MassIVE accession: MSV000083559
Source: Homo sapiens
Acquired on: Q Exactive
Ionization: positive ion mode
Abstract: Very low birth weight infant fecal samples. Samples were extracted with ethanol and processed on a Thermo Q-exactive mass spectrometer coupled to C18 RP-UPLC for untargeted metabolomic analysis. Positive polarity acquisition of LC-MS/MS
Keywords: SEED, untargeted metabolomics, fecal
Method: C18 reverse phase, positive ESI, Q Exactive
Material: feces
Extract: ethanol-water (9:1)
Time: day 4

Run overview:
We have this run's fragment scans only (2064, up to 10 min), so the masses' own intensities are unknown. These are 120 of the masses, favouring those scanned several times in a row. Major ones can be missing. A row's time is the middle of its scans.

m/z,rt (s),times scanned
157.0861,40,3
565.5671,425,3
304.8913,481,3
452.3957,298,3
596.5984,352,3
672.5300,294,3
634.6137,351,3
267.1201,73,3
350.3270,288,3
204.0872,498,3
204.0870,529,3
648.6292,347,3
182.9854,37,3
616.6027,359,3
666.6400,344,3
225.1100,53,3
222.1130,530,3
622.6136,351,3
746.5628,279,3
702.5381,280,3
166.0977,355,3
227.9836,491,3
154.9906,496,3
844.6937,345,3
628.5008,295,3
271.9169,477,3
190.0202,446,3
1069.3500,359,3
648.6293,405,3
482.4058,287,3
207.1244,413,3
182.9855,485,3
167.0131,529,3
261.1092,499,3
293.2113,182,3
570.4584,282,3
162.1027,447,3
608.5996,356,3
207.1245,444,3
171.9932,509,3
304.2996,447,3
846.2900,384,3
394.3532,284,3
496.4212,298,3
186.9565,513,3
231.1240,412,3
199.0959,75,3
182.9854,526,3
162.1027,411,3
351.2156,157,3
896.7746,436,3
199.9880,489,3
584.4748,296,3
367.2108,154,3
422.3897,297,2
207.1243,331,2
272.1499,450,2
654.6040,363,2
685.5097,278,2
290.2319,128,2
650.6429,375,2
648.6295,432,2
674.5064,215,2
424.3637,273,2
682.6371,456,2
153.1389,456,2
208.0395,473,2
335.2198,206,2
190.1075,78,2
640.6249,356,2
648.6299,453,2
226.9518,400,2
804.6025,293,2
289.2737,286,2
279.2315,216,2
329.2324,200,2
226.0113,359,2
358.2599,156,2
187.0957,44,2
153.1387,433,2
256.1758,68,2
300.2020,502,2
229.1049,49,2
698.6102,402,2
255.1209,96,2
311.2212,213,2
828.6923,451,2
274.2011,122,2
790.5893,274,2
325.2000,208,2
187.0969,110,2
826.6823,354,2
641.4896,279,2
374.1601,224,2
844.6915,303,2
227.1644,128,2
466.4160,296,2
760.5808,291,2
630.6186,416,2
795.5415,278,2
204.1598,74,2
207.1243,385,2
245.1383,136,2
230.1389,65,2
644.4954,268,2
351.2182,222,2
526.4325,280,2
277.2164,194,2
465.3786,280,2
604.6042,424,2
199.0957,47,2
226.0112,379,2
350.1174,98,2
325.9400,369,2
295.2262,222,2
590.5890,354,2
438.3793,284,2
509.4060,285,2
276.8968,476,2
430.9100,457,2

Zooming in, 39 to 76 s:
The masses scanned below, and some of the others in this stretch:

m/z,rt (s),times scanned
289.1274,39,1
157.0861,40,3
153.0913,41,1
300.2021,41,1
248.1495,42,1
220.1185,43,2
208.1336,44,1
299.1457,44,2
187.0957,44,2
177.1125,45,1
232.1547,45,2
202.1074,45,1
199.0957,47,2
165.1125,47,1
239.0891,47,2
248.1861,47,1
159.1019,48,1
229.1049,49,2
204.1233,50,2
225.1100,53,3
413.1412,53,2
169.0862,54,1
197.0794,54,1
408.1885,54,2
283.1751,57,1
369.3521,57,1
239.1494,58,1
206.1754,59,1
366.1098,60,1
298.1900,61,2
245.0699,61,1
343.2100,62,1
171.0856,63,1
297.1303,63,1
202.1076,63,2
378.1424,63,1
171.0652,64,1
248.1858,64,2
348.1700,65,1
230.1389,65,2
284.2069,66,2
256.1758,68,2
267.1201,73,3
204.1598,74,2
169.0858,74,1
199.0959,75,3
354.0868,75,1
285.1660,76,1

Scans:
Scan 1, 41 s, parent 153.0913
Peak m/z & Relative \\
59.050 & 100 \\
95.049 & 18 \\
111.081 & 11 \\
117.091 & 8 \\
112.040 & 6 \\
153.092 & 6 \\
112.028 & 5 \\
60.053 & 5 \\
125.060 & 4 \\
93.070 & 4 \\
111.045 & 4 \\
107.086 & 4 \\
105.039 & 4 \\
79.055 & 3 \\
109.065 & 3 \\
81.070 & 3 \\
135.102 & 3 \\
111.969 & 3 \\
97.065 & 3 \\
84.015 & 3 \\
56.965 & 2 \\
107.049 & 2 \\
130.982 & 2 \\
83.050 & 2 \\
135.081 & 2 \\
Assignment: The ion is C9H13O2+.
Peak formulas, by exact mass: 153.092 = C9H13O2+ (precursor); 125.060 = C7H9O2+ (loss of C2H4); 111.081 = C7H11O+ (loss of C2H2O); 95.049 = C6H7O+ (loss of C3H6O); 93.070 = C7H9+ (loss of C2H4O2); 59.050 = C3H7O+ (loss of C6H6O)

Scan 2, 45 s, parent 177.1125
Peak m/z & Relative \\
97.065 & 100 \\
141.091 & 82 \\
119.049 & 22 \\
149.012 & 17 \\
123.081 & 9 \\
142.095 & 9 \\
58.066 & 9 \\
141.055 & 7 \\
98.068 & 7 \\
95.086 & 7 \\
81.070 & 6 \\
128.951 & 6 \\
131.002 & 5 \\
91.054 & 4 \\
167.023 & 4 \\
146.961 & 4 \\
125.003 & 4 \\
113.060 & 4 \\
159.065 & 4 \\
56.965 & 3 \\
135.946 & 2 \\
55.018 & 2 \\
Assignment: Ion C8H17O4+, likely [M+H]+ of C8H16O4; structure open.
Peak formulas, by exact mass: 141.091 = C8H13O2+ (loss of 2 H2O); 123.081 = C8H11O+ (loss of 3 H2O); 97.065 = C6H9O+; 95.086 = C7H11+; 91.054 = C7H7+; 81.070 = C6H9+
Ranked candidates for C8H16O4 [M+H]+: CC(O)C1(O)CCC(O)OC1C (in silico): 18%; 2,3-Dihydropyrenophorolic acid, CC(O)CCC(O)CCC(=O)O: 4%; not listed: 78%

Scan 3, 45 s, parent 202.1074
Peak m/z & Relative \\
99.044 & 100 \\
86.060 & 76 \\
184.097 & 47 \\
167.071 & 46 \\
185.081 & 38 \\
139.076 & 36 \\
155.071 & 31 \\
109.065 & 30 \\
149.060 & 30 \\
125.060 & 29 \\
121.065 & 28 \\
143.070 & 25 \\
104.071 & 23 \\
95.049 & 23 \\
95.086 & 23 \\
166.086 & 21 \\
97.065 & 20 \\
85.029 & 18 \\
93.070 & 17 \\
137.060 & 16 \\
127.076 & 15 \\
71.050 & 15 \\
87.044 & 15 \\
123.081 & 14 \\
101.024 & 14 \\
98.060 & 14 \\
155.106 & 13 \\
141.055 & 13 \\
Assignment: The ion is C9H16NO4+.
Peak formulas, by exact mass: 185.081 = C9H13O4+ (loss of NH3); 184.097 = C9H14NO3+ (loss of H2O); 167.071 = C9H11O3+ (loss of H2O + NH3); 166.086 = C9H12NO2+ (loss of 2 H2O); 155.071 = C8H11O3+ (loss of CH5NO); 149.060 = C9H9O2+ (loss of 2 H2O + NH3); 143.070 = C7H11O3+ (loss of C2H5NO); 141.055 = C7H9O3+ (loss of C2H7NO); 139.076 = C8H11O2+ (loss of CH5NO2); 137.060 = C8H9O2+; 127.076 = C7H11O2+ (loss of C2H5NO2); 125.060 = C7H9O2+ (loss of C2H7NO2); 123.081 = C8H11O+ (loss of CH5NO3); 121.065 = C8H9O+; 109.065 = C7H9O+ (loss of C2H7NO3); 104.071 = C4H10NO2+ (loss of C5H6O2); 101.024 = C4H5O3+ (loss of C5H11NO); 99.044 = C5H7O2+ (loss of C4H9NO2); 98.060 = C5H8NO+ (loss of C4H8O3); 97.065 = C6H9O+ (loss of C3H7NO3); 95.086 = C7H11+ (loss of C2H5NO4); 95.049 = C6H7O+ (loss of C3H9NO3); 93.070 = C7H9+ (loss of C2H7NO4); 87.044 = C4H7O2+ (loss of C5H9NO2); 86.060 = C4H8NO+ (loss of C5H8O3); 85.029 = C4H5O2+ (loss of C5H11NO2); 71.050 = C4H7O+ (loss of C5H9NO3)

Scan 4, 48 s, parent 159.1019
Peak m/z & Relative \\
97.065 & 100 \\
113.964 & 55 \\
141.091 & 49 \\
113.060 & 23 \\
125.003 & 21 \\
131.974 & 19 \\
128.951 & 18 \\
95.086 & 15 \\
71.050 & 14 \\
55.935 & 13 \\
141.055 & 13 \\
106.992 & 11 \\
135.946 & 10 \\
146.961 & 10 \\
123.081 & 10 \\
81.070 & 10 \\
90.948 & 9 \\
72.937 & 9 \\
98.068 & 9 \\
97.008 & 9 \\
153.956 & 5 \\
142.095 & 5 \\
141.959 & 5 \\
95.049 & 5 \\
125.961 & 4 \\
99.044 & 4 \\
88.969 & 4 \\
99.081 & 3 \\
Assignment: Ion C8H15O3+, likely [M+H]+ of C8H14O3; structure open.
Peak formulas, by exact mass: 141.091 = C8H13O2+ (loss of H2O); 123.081 = C8H11O+ (loss of 2 H2O); 113.060 = C6H9O2+ (loss of C2H6O); 97.065 = C6H9O+ (loss of C2H6O2); 95.086 = C7H11+ (loss of CH2O2 + H2O); 95.049 = C6H7O+; 81.070 = C6H9+ (loss of C2H6O3); 71.050 = C4H7O+ (loss of C4H8O2)

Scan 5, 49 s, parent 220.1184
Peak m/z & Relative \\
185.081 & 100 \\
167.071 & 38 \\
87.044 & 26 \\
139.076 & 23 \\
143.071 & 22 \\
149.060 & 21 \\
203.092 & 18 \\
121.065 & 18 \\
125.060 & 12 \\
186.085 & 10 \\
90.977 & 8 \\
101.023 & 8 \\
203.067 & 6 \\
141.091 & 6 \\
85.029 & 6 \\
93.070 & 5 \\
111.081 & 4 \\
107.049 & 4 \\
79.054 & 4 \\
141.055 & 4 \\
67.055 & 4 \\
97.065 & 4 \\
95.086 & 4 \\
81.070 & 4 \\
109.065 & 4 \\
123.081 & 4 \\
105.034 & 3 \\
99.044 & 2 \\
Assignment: Ion C9H18NO5+, likely [M+NH4]+ of C9H14O5; structure open.
Peak formulas, by exact mass: 203.092 = C9H15O5+ (loss of NH3); 185.081 = C9H13O4+ (loss of H2O + NH3); 167.071 = C9H11O3+ (loss of 2 H2O + NH3); 149.060 = C9H9O2+; 143.071 = C7H11O3+ (loss of C2H7NO2); 141.091 = C8H13O2+ (loss of CH5NO3); 141.055 = C7H9O3+; 139.076 = C8H11O2+; 125.060 = C7H9O2+; 121.065 = C8H9O+; 111.081 = C7H11O+ (loss of C2H7NO4); 107.049 = C7H7O+; 101.023 = C4H5O3+ (loss of C5H13NO2); 93.070 = C7H9+; 87.044 = C4H7O2+ (loss of C5H11NO3); 85.029 = C4H5O2+ (loss of C5H13NO3); 79.054 = C6H7+; 67.055 = C5H7+ (loss of C4H11NO5)

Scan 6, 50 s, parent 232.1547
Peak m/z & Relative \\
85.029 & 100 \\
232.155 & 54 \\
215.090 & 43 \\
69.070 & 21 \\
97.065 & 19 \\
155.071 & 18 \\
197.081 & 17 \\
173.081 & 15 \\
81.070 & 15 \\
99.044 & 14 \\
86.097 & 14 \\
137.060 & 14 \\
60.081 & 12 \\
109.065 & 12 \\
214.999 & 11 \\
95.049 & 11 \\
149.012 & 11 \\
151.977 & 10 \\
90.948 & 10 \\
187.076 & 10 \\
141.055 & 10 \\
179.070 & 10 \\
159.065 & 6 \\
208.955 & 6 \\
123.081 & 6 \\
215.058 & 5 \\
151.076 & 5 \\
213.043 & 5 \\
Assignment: Lipid: CAR 4:0 (C11H21NO4, [M+H]+).
Peak formulas, by exact mass: 232.155 = C11H22NO4+ (precursor); 173.081 = C8H13O4+ (loss of C3H9N); 159.065 = C7H11O4+ (loss of C4H11N); 155.071 = C8H11O3+; 151.076 = C9H11O2+; 137.060 = C8H9O2+; 123.081 = C8H11O+; 109.065 = C7H9O+; 99.044 = C5H7O2+ (loss of C6H15NO2); 97.065 = C6H9O+ (loss of C5H13NO3); 95.049 = C6H7O+; 86.097 = C5H12N+ (loss of C6H10O4); 85.029 = C4H5O2+ (loss of C7H17NO2); 81.070 = C6H9+ (loss of C5H13NO4); 69.070 = C5H9+ (loss of C6H13NO4); 60.081 = C3H10N+ (loss of C8H12O4)

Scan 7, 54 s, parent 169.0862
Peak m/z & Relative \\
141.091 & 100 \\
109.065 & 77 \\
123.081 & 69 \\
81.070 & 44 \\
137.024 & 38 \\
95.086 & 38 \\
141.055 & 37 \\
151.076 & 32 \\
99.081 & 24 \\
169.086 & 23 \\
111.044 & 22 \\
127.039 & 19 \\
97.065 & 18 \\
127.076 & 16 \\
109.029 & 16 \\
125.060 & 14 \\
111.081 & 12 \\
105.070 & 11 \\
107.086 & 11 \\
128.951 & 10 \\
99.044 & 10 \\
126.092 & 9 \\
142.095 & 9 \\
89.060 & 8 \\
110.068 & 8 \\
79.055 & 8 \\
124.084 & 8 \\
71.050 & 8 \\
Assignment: The ion is C9H13O3+.
Peak formulas, by exact mass: 169.086 = C9H13O3+ (precursor); 151.076 = C9H11O2+ (loss of H2O); 141.091 = C8H13O2+ (loss of CO); 141.055 = C7H9O3+ (loss of C2H4); 127.076 = C7H11O2+ (loss of C2H2O); 127.039 = C6H7O3+ (loss of C3H6); 125.060 = C7H9O2+ (loss of C2H4O); 123.081 = C8H11O+ (loss of CH2O2); 111.081 = C7H11O+ (loss of C2H2O2); 111.044 = C6H7O2+ (loss of C3H6O); 109.065 = C7H9O+ (loss of C2H4O2); 109.029 = C6H5O2+ (loss of C3H8O); 107.086 = C8H11+ (loss of CH2O3); 105.070 = C8H9+ (loss of CH2O2 + H2O); 99.081 = C6H11O+ (loss of C3H2O2); 99.044 = C5H7O2+ (loss of C4H6O); 97.065 = C6H9O+ (loss of C3H4O2); 95.086 = C7H11+ (loss of C2H2O3); 89.060 = C4H9O2+ (loss of C5H4O); 81.070 = C6H9+ (loss of C3H4O3); 79.055 = C6H7+ (loss of C3H6O3); 71.050 = C4H7O+ (loss of C5H6O2)

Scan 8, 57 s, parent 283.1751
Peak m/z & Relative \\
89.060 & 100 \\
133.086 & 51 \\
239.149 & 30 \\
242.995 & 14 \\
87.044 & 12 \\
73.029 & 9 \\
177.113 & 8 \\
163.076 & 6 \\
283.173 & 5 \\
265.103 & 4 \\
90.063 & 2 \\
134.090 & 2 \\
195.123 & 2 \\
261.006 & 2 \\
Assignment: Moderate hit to Hexaethylene glycol, OCCOCCOCCOCCOCCOCCO; C12H26O7 as [M+H]+. The formula is firmer than the structure. Belongs to Organic oxygen compounds > Organooxygen compounds.
Peak formulas, by exact mass: 283.173 = C12H27O7+ (precursor); 239.149 = C10H23O6+ (loss of C2H4O); 195.123 = C8H19O5+ (loss of C4H8O2); 177.113 = C8H17O4+ (loss of C4H10O3); 133.086 = C6H13O3+ (loss of C6H14O4); 89.060 = C4H9O2+ (loss of C8H18O5); 87.044 = C4H7O2+

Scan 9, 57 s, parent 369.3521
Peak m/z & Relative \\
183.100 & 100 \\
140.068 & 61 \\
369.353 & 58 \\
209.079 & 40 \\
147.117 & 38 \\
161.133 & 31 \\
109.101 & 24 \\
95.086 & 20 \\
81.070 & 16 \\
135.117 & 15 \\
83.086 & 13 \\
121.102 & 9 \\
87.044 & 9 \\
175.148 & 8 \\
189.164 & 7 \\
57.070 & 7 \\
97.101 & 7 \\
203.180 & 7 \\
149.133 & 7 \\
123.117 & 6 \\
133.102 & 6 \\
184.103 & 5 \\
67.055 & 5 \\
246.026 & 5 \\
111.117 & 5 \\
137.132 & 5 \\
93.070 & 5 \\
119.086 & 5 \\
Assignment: Ion formula probably C27H45+.

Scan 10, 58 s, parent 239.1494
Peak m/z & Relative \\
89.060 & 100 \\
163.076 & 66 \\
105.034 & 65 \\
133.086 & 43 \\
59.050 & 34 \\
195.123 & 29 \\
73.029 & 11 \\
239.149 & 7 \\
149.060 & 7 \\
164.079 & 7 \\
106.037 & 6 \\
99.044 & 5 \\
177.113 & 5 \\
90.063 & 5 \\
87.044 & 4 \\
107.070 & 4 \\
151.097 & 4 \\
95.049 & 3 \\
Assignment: The ion is C10H23O6+. Class: Organooxygen compounds. Possibly formed in the source.
Peak formulas, by exact mass: 239.149 = C10H23O6+ (precursor); 195.123 = C8H19O5+ (loss of C2H4O); 177.113 = C8H17O4+ (loss of C2H6O2); 133.086 = C6H13O3+ (loss of C4H10O3); 105.034 = C7H5O+; 99.044 = C5H7O2+; 89.060 = C4H9O2+ (loss of C6H14O4); 87.044 = C4H7O2+; 73.029 = C3H5O2+; 59.050 = C3H7O+ (loss of C7H16O5)

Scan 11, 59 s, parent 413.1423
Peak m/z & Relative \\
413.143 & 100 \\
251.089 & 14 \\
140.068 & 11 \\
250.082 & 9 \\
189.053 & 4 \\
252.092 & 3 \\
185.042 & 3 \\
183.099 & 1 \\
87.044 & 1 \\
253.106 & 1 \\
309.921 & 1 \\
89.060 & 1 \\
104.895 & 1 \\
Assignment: Ion C17H26NaO10+, likely [M+Na]+ of C17H26O10; structure open.
Peak formulas, by exact mass: 413.143 = C17H26NaO10+ (precursor); 253.106 = C11H18NaO5+ (loss of C6H8O5); 251.089 = C11H16NaO5+ (loss of C6H10O5); 250.082 = C11H15NaO5+•; 189.053 = C9H10NaO3+; 185.042 = C6H10NaO5+; 183.099 = C8H16NaO3+; 89.060 = C4H9O2+; 87.044 = C4H7O2+
Ranked candidates for C17H26O10 [M+Na]+: COc1cc(CC(O)CO)cc(OC)c1OC1OC(CO)C(O)C(O)C1O: 48%; not listed: 52%

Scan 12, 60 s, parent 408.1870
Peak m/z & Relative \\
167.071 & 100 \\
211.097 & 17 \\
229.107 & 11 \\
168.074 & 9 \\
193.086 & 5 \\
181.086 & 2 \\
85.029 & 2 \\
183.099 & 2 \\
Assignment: Elutes with scan 11, and together they fit one molecule, C17H26O10, as [M+Na]+ there and [M+NH4]+ here. [M+NH4]+ of C17H26O10; a weak lead is COc1cc(CC(O)CO)cc(OC)c1OC1OC(CO)C(O)C(O)C1O or something close to it.
Peak formulas, by exact mass: 229.107 = C11H17O5+ (loss of C6H13NO5); 211.097 = C11H15O4+ (loss of C6H15NO6); 193.086 = C11H13O3+; 167.071 = C9H11O3+

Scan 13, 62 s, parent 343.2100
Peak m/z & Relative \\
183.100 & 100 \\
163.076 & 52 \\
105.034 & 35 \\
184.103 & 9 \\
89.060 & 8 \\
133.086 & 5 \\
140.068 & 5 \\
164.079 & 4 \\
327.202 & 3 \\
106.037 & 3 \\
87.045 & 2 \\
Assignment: The ion is C16H32NaO6+.
Peak formulas, by exact mass: 183.100 = C8H16NaO3+ (loss of C8H16O3); 163.076 = C10H11O2+; 133.086 = C6H13O3+; 105.034 = C7H5O+; 89.060 = C4H9O2+

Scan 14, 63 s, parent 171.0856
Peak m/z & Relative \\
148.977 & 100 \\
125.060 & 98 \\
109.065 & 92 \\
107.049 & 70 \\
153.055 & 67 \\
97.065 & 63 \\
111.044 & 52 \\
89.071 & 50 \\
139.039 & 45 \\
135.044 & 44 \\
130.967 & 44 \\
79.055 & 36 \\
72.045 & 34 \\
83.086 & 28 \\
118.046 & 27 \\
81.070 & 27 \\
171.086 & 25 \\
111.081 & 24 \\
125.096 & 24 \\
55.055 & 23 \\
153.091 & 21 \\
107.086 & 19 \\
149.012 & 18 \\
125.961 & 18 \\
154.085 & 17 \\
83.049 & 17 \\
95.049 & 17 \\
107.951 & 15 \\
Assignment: By mass alone: 107.086 C8H11+, 89.071 C3H9N2O+, 83.086 C6H11+, 81.070 C6H9+, 79.055 C6H7+, 72.045 C3H6NO+, 55.055 C4H7+.

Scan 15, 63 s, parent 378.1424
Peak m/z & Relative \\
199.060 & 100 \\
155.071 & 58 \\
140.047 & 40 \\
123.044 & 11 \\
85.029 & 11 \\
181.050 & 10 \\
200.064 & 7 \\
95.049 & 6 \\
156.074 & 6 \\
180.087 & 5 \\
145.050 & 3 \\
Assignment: Glucosyringic acid, COc1cc(C(=O)O)cc(OC)c1OC1OC(CO)C(O)C(O)C1O or a close isomer (C15H20O10, [M+NH4]+). Class: Tannins.
Peak formulas, by exact mass: 199.060 = C9H11O5+ (loss of C6H13NO5); 181.050 = C9H9O4+ (loss of C6H15NO6); 180.087 = C6H14NO5+ (loss of C9H10O5); 155.071 = C8H11O3+; 140.047 = C7H8O3+•; 123.044 = C7H7O2+; 95.049 = C6H7O+; 85.029 = C4H5O2+
Ranked candidates for C15H20O10 [M+NH4]+: Glucosyringic acid, COc1cc(C(=O)O)cc(OC)c1OC1OC(CO)C(O)C(O)C1O: 40%; Benzoic acid + 1O, 2MeO, O-Hex, COc1cc(C(=O)OC2OC(CO)C(O)C(O)C2O)cc(OC)c1O: 12%; not listed: 48%

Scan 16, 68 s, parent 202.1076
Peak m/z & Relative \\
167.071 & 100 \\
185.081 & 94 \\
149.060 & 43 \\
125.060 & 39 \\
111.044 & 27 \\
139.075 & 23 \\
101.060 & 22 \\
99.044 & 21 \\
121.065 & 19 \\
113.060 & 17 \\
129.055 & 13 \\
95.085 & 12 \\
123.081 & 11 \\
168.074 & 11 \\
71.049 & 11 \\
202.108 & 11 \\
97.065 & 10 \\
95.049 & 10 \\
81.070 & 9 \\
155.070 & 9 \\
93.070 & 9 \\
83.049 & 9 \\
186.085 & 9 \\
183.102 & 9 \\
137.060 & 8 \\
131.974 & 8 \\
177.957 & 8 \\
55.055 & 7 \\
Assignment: The ion is C9H16NO4+.
Peak formulas, by exact mass: 202.108 = C9H16NO4+ (precursor); 185.081 = C9H13O4+ (loss of NH3); 167.071 = C9H11O3+ (loss of H2O + NH3); 155.070 = C8H11O3+ (loss of CH5NO); 149.060 = C9H9O2+ (loss of 2 H2O + NH3); 139.075 = C8H11O2+ (loss of CH5NO2); 137.060 = C8H9O2+; 129.055 = C6H9O3+ (loss of C3H7NO); 125.060 = C7H9O2+ (loss of C2H7NO2); 123.081 = C8H11O+ (loss of CH5NO3); 121.065 = C8H9O+; 113.060 = C6H9O2+ (loss of C3H7NO2); 111.044 = C6H7O2+ (loss of C3H9NO2); 101.060 = C5H9O2+ (loss of C4H7NO2); 99.044 = C5H7O2+ (loss of C4H9NO2); 97.065 = C6H9O+ (loss of C3H7NO3); 95.085 = C7H11+ (loss of C2H5NO4); 95.049 = C6H7O+ (loss of C3H9NO3); 93.070 = C7H9+ (loss of C2H7NO4); 83.049 = C5H7O+ (loss of C4H9NO3); 81.070 = C6H9+ (loss of C3H7NO4); 71.049 = C4H7O+ (loss of C5H9NO3); 55.055 = C4H7+ (loss of C5H9NO4)

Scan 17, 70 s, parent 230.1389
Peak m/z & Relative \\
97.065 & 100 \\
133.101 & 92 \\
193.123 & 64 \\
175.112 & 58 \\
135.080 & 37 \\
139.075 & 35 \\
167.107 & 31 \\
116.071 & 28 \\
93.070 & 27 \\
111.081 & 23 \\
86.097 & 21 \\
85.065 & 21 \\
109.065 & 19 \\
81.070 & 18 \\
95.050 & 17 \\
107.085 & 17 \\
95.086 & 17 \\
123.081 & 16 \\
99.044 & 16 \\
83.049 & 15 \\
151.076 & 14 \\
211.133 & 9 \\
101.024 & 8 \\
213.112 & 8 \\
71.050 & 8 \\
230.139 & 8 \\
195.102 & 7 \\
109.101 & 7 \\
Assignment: The ion is C11H20NO4+.
Peak formulas, by exact mass: 230.139 = C11H20NO4+ (precursor); 213.112 = C11H17O4+ (loss of NH3); 195.102 = C11H15O3+ (loss of H2O + NH3); 167.107 = C10H15O2+ (loss of CH5NO2); 151.076 = C9H11O2+; 139.075 = C8H11O2+ (loss of C3H9NO2); 135.080 = C9H11O+; 133.101 = C10H13+; 123.081 = C8H11O+ (loss of C3H9NO3); 111.081 = C7H11O+ (loss of C4H9NO3); 109.101 = C8H13+ (loss of C3H7NO4); 109.065 = C7H9O+ (loss of C4H11NO3); 107.085 = C8H11+ (loss of C3H9NO4); 101.024 = C4H5O3+ (loss of C7H15NO); 99.044 = C5H7O2+ (loss of C6H13NO2); 97.065 = C6H9O+ (loss of C5H11NO3); 95.086 = C7H11+ (loss of C4H9NO4); 95.050 = C6H7O+ (loss of C5H13NO3); 93.070 = C7H9+ (loss of C4H11NO4); 85.065 = C5H9O+ (loss of C6H11NO3); 83.049 = C5H7O+ (loss of C6H13NO3); 81.070 = C6H9+ (loss of C5H11NO4); 71.050 = C4H7O+ (loss of C7H13NO3)

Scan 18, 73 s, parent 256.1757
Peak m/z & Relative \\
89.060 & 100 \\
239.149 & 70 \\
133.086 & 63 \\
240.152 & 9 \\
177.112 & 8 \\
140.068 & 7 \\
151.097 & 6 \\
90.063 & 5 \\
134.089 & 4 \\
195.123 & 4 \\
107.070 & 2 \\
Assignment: pentaethylene glycol, OCCOCCOCCOCCOCCO; C10H22O6, [M+NH4]+. No standard was run. Class: Organooxygen compounds.
Peak formulas, by exact mass: 239.149 = C10H23O6+ (loss of NH3); 195.123 = C8H19O5+ (piece *OCCOCCOCCOCCO); 177.112 = C8H17O4+ (piece *CCOCCOCCOCCO); 151.097 = C6H15O4+ (piece *OCCOCCOCCO); 133.086 = C6H13O3+ (piece *CCOCCOCCO); 89.060 = C4H9O2+ (piece *CCOCCO)
Ranked candidates for C10H22O6 [M+NH4]+: pentaethylene glycol, OCCOCCOCCOCCOCCO: 91%; not listed: 9%

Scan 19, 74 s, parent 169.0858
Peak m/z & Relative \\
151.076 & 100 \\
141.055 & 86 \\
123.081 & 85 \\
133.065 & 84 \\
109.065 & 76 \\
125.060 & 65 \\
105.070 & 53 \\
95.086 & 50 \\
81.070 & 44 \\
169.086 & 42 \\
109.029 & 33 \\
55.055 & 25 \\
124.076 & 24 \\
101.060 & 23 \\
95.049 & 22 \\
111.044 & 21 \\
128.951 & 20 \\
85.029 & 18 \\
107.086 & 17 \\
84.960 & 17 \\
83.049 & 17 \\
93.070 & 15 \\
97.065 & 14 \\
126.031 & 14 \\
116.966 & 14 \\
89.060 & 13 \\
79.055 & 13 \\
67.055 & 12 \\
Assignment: The ion is C9H13O3+.
Peak formulas, by exact mass: 169.086 = C9H13O3+ (precursor); 151.076 = C9H11O2+ (loss of H2O); 141.055 = C7H9O3+ (loss of C2H4); 133.065 = C9H9O+ (loss of 2 H2O); 126.031 = C6H6O3+•; 125.060 = C7H9O2+ (loss of C2H4O); 123.081 = C8H11O+ (loss of CH2O2); 111.044 = C6H7O2+ (loss of C3H6O); 109.065 = C7H9O+ (loss of C2H4O2); 109.029 = C6H5O2+ (loss of C3H8O); 107.086 = C8H11+ (loss of CH2O3); 105.070 = C8H9+ (loss of CH2O2 + H2O); 101.060 = C5H9O2+ (loss of C4H4O); 97.065 = C6H9O+ (loss of C3H4O2); 95.086 = C7H11+ (loss of C2H2O3); 95.049 = C6H7O+ (loss of C3H6O2); 93.070 = C7H9+ (loss of C2H4O3); 89.060 = C4H9O2+ (loss of C5H4O); 85.029 = C4H5O2+ (loss of C5H8O); 83.049 = C5H7O+ (loss of C4H6O2); 81.070 = C6H9+ (loss of C3H4O3); 79.055 = C6H7+ (loss of C3H6O3); 67.055 = C5H7+ (loss of C4H6O3); 55.055 = C4H7+ (loss of C5H6O3)

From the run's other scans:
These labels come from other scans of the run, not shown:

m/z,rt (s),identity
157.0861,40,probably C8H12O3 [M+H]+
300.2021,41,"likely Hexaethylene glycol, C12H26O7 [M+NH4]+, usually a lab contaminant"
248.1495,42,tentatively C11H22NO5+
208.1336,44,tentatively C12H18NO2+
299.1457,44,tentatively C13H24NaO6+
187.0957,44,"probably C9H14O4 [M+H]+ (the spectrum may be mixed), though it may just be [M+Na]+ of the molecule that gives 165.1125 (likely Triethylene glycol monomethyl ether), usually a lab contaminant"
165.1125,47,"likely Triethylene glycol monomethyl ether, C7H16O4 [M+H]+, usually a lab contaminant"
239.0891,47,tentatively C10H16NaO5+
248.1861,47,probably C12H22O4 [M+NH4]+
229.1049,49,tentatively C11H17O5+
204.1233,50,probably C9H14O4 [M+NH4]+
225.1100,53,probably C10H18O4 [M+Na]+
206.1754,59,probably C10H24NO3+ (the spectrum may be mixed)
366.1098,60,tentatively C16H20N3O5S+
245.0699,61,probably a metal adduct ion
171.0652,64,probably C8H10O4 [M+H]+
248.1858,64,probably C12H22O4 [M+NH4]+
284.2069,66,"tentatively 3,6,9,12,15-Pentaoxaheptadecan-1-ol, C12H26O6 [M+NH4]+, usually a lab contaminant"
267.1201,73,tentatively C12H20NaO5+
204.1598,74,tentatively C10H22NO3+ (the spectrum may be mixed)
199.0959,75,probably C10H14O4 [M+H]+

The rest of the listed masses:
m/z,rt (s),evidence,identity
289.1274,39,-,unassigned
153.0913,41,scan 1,C9H13O2+
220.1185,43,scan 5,probably C9H14O5 [M+NH4]+
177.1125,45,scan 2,probably C8H16O4 [M+H]+
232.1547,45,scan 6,"CAR 4:0, C11H21NO4 [M+H]+"
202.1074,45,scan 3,C9H16NO4+
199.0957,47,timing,probably [M+Na]+ of the molecule that gives 177.1125 (C8H16O4)
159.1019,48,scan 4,probably C8H14O3 [M+H]+
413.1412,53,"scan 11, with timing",probably [M+Na]+ of the molecule that gives 408.1885 (tentatively COc1cc(CC(O)CO)cc(OC)c1OC1OC(CO)C(O)C(O)C1O or an isomer)
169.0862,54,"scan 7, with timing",probably [M+H-H2O]+ of the molecule that gives 204.1233 (C9H14O4)
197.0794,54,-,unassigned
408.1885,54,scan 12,"tentatively COc1cc(CC(O)CO)cc(OC)c1OC1OC(CO)C(O)C(O)C1O or an isomer, C17H26O10 [M+NH4]+"
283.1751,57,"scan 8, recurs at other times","tentatively Hexaethylene glycol or an isomer, C12H26O7 [M+H]+, usually a lab contaminant (perhaps background, or a peak's tail)"
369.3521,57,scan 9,tentatively C27H45+
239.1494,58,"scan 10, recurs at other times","C10H23O6+ (perhaps background, or a peak's tail)"
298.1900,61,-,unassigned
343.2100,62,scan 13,C16H32NaO6+
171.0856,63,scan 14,unassigned
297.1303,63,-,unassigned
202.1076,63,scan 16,C9H16NO4+
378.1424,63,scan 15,"Glucosyringic acid or an isomer, C15H20O10 [M+NH4]+"
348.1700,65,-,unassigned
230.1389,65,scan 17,C11H20NO4+
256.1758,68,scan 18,"pentaethylene glycol, C10H22O6 [M+NH4]+, usually a lab contaminant"
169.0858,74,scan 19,C9H13O3+
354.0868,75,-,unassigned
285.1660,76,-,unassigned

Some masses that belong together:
- At 45 s, 2 masses probably come from one molecule, C8H16O4: 177.1125 [M+H]+ and 199.0957 [M+Na]+.
- At 50 s, 2 masses probably come from one molecule, C9H14O4: 204.1233 [M+NH4]+ and 169.0862 [M+H-H2O]+.
- At 54 s, 2 masses probably come from one molecule, tentatively COc1cc(CC(O)CO)cc(OC)c1OC1OC(CO)C(O)C(O)C1O or an isomer (C17H26O10): 408.1885 [M+NH4]+ and 413.1412 [M+Na]+.